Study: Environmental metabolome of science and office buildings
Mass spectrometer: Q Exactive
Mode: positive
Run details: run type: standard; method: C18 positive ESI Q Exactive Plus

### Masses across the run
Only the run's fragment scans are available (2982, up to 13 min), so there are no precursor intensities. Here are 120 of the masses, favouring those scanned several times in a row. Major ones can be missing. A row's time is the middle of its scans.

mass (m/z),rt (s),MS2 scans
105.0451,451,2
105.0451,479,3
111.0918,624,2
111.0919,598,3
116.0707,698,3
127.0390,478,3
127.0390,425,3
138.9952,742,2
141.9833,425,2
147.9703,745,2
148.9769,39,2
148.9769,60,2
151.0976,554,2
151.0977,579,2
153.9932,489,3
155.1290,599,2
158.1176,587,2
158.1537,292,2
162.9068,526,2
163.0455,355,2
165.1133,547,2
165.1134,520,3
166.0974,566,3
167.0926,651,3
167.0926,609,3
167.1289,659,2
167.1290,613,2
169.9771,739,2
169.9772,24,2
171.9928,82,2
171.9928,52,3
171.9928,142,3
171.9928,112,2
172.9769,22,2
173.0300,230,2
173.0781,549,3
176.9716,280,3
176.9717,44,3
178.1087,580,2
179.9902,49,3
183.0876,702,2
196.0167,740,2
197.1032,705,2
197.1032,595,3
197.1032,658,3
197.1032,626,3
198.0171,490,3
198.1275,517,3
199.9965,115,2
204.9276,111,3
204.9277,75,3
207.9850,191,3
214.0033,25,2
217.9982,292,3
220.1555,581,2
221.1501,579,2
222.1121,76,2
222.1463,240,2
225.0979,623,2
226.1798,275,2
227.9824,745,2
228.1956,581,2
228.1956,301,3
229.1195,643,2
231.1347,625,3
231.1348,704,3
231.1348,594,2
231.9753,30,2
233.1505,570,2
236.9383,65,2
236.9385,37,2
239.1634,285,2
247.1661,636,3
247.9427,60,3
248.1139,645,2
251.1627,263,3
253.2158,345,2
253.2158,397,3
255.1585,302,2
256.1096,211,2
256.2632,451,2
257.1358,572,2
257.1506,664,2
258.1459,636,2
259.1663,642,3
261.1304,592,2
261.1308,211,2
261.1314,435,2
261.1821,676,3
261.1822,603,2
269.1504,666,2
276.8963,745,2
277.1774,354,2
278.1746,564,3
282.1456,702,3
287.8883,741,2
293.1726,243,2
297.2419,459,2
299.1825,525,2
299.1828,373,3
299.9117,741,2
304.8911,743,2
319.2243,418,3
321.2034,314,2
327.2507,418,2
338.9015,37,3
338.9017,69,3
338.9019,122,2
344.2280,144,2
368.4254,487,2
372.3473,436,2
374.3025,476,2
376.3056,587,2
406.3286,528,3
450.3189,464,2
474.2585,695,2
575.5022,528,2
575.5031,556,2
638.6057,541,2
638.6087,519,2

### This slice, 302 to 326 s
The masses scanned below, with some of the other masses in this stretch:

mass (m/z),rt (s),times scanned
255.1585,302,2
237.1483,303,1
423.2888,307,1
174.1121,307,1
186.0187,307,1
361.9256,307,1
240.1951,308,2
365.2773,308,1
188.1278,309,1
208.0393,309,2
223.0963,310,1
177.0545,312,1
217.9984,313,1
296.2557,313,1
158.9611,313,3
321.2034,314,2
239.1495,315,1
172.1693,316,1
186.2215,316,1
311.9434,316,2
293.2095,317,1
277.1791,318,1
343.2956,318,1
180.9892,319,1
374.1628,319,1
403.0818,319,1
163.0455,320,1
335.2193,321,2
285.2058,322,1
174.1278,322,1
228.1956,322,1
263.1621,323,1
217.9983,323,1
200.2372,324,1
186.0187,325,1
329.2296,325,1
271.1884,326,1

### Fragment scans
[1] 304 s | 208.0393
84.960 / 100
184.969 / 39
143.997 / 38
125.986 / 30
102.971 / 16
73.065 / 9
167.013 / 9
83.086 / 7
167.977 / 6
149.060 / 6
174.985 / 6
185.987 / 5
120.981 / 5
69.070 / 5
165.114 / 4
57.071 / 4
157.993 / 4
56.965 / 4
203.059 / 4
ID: Probably not a sample metabolite as such: calcium adduct ion, CaC7H10N3O2+. Estimated probability 0.66.

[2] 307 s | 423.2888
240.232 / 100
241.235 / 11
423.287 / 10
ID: Likely CCCCCCCCCCCC(=O)NCCC[N+](C)(C)CC(O)CS(=O)(=O)[O-] or a close isomer (C20H42N2O5S, [M+H]+). Estimated probability 0.77. Likely class: Fatty Acyls.
Peak formulas, by exact mass: 423.287: precursor; 240.232: C15H30NO+ (C5H13NO4S lost)

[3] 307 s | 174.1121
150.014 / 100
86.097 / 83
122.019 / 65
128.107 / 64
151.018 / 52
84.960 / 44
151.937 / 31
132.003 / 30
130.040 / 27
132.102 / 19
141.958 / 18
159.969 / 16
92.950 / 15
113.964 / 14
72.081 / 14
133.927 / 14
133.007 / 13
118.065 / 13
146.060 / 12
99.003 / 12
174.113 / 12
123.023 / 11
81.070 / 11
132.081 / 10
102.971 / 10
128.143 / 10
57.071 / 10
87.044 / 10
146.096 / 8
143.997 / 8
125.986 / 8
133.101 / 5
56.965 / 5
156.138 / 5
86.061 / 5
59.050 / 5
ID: Ion C8H16NO3+, likely [M+H]+ of C8H15NO3; structure open. Some main peaks are unassigned, so the spectrum may be mixed.

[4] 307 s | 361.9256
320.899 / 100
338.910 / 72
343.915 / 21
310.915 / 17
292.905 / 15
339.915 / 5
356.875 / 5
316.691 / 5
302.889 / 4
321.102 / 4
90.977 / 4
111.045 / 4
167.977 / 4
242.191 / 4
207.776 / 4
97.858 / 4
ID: Likely inorganic or metal-containing ion. Estimated probability 0.80.

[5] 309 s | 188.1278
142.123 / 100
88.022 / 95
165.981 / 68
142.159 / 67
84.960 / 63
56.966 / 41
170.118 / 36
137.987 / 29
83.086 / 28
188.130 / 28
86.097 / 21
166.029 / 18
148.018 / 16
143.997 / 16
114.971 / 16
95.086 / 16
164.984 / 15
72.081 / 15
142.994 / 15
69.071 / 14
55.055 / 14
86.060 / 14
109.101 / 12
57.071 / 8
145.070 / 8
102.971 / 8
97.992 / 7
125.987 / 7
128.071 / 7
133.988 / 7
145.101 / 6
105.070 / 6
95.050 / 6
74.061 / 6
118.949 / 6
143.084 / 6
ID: Ion C9H18NO3+, likely [M+H]+ of C9H17NO3; structure open. Some main peaks are unassigned, so the spectrum may be mixed.

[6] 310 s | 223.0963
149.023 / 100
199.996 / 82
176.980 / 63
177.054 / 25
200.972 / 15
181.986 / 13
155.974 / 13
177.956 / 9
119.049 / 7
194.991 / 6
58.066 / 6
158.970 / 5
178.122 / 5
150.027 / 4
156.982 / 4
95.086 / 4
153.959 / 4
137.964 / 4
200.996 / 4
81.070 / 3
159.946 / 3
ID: Ion formula C12H15O4+; adduct and structure open. This scan alone may not settle the call. Some main peaks are unassigned, so the spectrum may be mixed.

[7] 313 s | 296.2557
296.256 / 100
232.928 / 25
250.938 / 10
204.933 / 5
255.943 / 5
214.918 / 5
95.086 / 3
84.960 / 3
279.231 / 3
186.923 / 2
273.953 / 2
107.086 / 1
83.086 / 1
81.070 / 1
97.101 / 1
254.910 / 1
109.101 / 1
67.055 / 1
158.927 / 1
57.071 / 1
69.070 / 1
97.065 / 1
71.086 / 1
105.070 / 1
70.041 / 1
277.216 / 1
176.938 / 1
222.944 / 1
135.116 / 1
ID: Likely inorganic or metal-containing ion. Estimated probability 0.80.

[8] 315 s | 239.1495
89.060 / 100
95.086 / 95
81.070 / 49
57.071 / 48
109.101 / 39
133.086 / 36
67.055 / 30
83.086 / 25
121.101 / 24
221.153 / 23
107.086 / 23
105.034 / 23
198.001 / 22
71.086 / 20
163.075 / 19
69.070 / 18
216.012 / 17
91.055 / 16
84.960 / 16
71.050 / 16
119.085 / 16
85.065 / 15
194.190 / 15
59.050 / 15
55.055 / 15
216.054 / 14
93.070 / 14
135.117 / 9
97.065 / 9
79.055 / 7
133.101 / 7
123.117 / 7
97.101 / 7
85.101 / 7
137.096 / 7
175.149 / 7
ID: Best ion formula, uncertain: C10H23O6+. Estimated probability 0.72.
Ranked candidates for C10H22O6 [M+H]+: pentaethylene glycol, OCCOCCOCCOCCOCCO: 18%; none of these: 82%
Peak formulas, by exact mass: 137.096: C9H13O+; 133.086: C6H13O3+ (C4H10O3 lost); 123.117: C9H15+; 121.101: C9H13+; 119.085: C9H11+; 109.101: C8H13+; 107.086: C8H11+; 105.034: C7H5O+; 97.101: C7H13+; 97.065: C6H9O+; 95.086: C7H11+; 93.070: C7H9+; 91.055: C7H7+; 89.060: C4H9O2+ (C6H14O4 lost); 85.101: C6H13+ (C4H10O6 lost); 85.065: C5H9O+; 83.086: C6H11+; 81.070: C6H9+; 79.055: C6H7+; 71.086: C5H11+ (C5H12O6 lost); 71.050: C4H7O+; 69.070: C5H9+; 67.055: C5H7+; 59.050: C3H7O+ (C7H16O5 lost); 57.071: C4H9+ (C6H14O6 lost); 55.055: C4H7+

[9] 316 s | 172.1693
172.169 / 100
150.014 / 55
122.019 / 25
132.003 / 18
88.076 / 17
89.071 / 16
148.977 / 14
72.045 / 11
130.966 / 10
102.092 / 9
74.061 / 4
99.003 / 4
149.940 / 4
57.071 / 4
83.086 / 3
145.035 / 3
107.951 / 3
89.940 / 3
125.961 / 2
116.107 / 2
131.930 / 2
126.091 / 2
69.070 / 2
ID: Ion formula C10H22NO+; adduct and structure open.

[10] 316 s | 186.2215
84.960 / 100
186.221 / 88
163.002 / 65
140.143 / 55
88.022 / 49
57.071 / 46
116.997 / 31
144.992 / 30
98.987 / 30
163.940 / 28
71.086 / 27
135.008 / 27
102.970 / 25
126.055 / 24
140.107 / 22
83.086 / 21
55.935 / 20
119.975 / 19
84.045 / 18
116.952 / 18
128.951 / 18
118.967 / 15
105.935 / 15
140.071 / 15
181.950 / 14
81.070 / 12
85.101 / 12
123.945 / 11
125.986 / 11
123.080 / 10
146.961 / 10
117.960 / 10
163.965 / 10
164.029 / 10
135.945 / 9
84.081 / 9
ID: Best ion formula, uncertain: C12H28N+. Some main peaks are unassigned, so the spectrum may be mixed.

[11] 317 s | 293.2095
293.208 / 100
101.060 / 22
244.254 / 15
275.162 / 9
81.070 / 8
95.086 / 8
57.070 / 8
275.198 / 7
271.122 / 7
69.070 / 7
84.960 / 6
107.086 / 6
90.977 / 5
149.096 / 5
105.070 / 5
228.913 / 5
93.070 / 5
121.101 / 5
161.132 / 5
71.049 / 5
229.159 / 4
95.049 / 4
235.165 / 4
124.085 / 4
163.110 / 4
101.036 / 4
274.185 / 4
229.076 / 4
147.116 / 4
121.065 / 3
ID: Fragments with one fitting formula: 161.132 C12H17+, 147.116 C11H15+, 121.101 C9H13+, 107.086 C8H11+, 105.070 C8H9+, 101.060 C5H9O2+, 95.086 C7H11+, 93.070 C7H9+, 81.070 C6H9+, 71.049 C4H7O+, 69.070 C5H9+, 57.070 C4H9+.

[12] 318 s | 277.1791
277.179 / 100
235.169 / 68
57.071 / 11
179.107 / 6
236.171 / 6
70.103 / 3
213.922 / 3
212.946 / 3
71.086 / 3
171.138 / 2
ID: Tentatively (2,6-ditert-butyl-4-formylphenyl) acetate, CC(=O)Oc1c(C(C)(C)C)cc(C=O)cc1C(C)(C)C or a related isomer (C17H24O3, [M+H]+). Estimated probability 0.50.
Ranked candidates for C17H24O3 [M+H]+: (2,6-ditert-butyl-4-formylphenyl) acetate, CC(=O)Oc1c(C(C)(C)C)cc(C=O)cc1C(C)(C)C: 21%; (2,4-ditert-butyl-6-formylphenyl) acetate, CC(=O)Oc1c(C=O)cc(C(C)(C)C)cc1C(C)(C)C: 5%; (3,6-ditert-butyl-2-formylphenyl) acetate, CC(=O)Oc1c(C(C)(C)C)ccc(C(C)(C)C)c1C=O: 3%; CC(=O)OC=C1C=C(C(C)(C)C)C(=O)C(C(C)(C)C)=C1: 3%; none of these: 68%
Peak formulas, by exact mass: 277.179: precursor; 235.169: C15H23O2+ (C2H2O lost); 179.107: C11H15O2+ (C6H10O lost); 71.086: C5H11+; 57.071: C4H9+

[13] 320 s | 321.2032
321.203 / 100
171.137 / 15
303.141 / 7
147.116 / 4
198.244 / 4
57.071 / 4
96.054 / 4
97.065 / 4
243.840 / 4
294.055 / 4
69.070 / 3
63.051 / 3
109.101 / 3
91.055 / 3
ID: Fragments with one fitting formula: 109.101 C8H13+, 97.065 C6H9O+, 91.055 C7H7+, 69.070 C5H9+, 57.071 C4H9+.

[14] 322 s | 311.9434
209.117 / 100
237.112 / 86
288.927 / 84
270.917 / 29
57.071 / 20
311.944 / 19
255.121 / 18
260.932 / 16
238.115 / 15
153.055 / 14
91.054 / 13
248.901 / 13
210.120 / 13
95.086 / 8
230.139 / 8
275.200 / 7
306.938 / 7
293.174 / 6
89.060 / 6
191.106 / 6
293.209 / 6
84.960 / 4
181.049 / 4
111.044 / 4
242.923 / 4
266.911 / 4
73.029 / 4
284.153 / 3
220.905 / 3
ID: Likely inorganic or metal-containing ion. This scan alone may not settle the call. Estimated probability 0.78.

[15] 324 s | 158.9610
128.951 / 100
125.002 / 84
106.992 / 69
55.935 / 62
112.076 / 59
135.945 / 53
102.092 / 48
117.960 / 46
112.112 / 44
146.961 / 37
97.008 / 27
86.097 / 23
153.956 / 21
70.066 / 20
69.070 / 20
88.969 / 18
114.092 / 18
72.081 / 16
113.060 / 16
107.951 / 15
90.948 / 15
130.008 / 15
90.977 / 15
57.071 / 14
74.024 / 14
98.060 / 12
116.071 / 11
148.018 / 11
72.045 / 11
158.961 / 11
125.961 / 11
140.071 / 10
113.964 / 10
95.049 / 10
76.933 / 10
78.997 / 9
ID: Probably not a sample metabolite as such: iron adduct ion, FeC3H5NO3+. Estimated probability 0.95.

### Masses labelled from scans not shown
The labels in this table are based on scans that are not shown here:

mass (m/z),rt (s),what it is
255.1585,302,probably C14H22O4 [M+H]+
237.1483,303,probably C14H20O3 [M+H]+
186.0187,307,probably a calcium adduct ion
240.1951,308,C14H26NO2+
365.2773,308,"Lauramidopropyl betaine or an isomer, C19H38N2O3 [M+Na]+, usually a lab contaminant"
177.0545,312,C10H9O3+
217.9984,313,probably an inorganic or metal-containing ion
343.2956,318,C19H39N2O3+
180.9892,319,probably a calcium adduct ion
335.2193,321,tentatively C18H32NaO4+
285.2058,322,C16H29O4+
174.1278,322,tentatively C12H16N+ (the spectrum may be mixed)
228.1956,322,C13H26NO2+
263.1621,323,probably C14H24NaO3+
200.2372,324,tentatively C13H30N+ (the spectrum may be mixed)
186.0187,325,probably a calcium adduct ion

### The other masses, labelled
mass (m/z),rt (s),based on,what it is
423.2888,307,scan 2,"likely CCCCCCCCCCCC(=O)NCCC[N+](C)(C)CC(O)CS(=O)(=O)[O-] or an isomer, C20H42N2O5S [M+H]+, usually a lab contaminant"
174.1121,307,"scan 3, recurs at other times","probably C8H15NO3 [M+H]+ (the spectrum may be mixed) (perhaps background, or a peak's tail)"
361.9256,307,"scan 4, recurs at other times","probably an inorganic or metal-containing ion (perhaps background, or a peak's tail)"
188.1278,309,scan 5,probably C9H17NO3 [M+H]+ (the spectrum may be mixed)
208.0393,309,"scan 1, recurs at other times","probably a calcium adduct ion (perhaps background, or a peak's tail)"
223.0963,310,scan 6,probably C12H15O4+ (the spectrum may be mixed)
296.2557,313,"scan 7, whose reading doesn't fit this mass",unassigned
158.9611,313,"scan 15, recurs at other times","probably an iron adduct ion (perhaps background, or a peak's tail)"
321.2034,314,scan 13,unassigned
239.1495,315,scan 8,tentatively C10H23O6+
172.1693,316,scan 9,probably C10H22NO+
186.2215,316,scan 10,tentatively C12H28N+ (the spectrum may be mixed)
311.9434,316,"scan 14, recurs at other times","probably an inorganic or metal-containing ion (perhaps background, or a peak's tail)"
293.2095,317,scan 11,unassigned
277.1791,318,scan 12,"tentatively (2,6-ditert-butyl-4-formylphenyl) acetate or an isomer, C17H24O3 [M+H]+, usually a lab contaminant"
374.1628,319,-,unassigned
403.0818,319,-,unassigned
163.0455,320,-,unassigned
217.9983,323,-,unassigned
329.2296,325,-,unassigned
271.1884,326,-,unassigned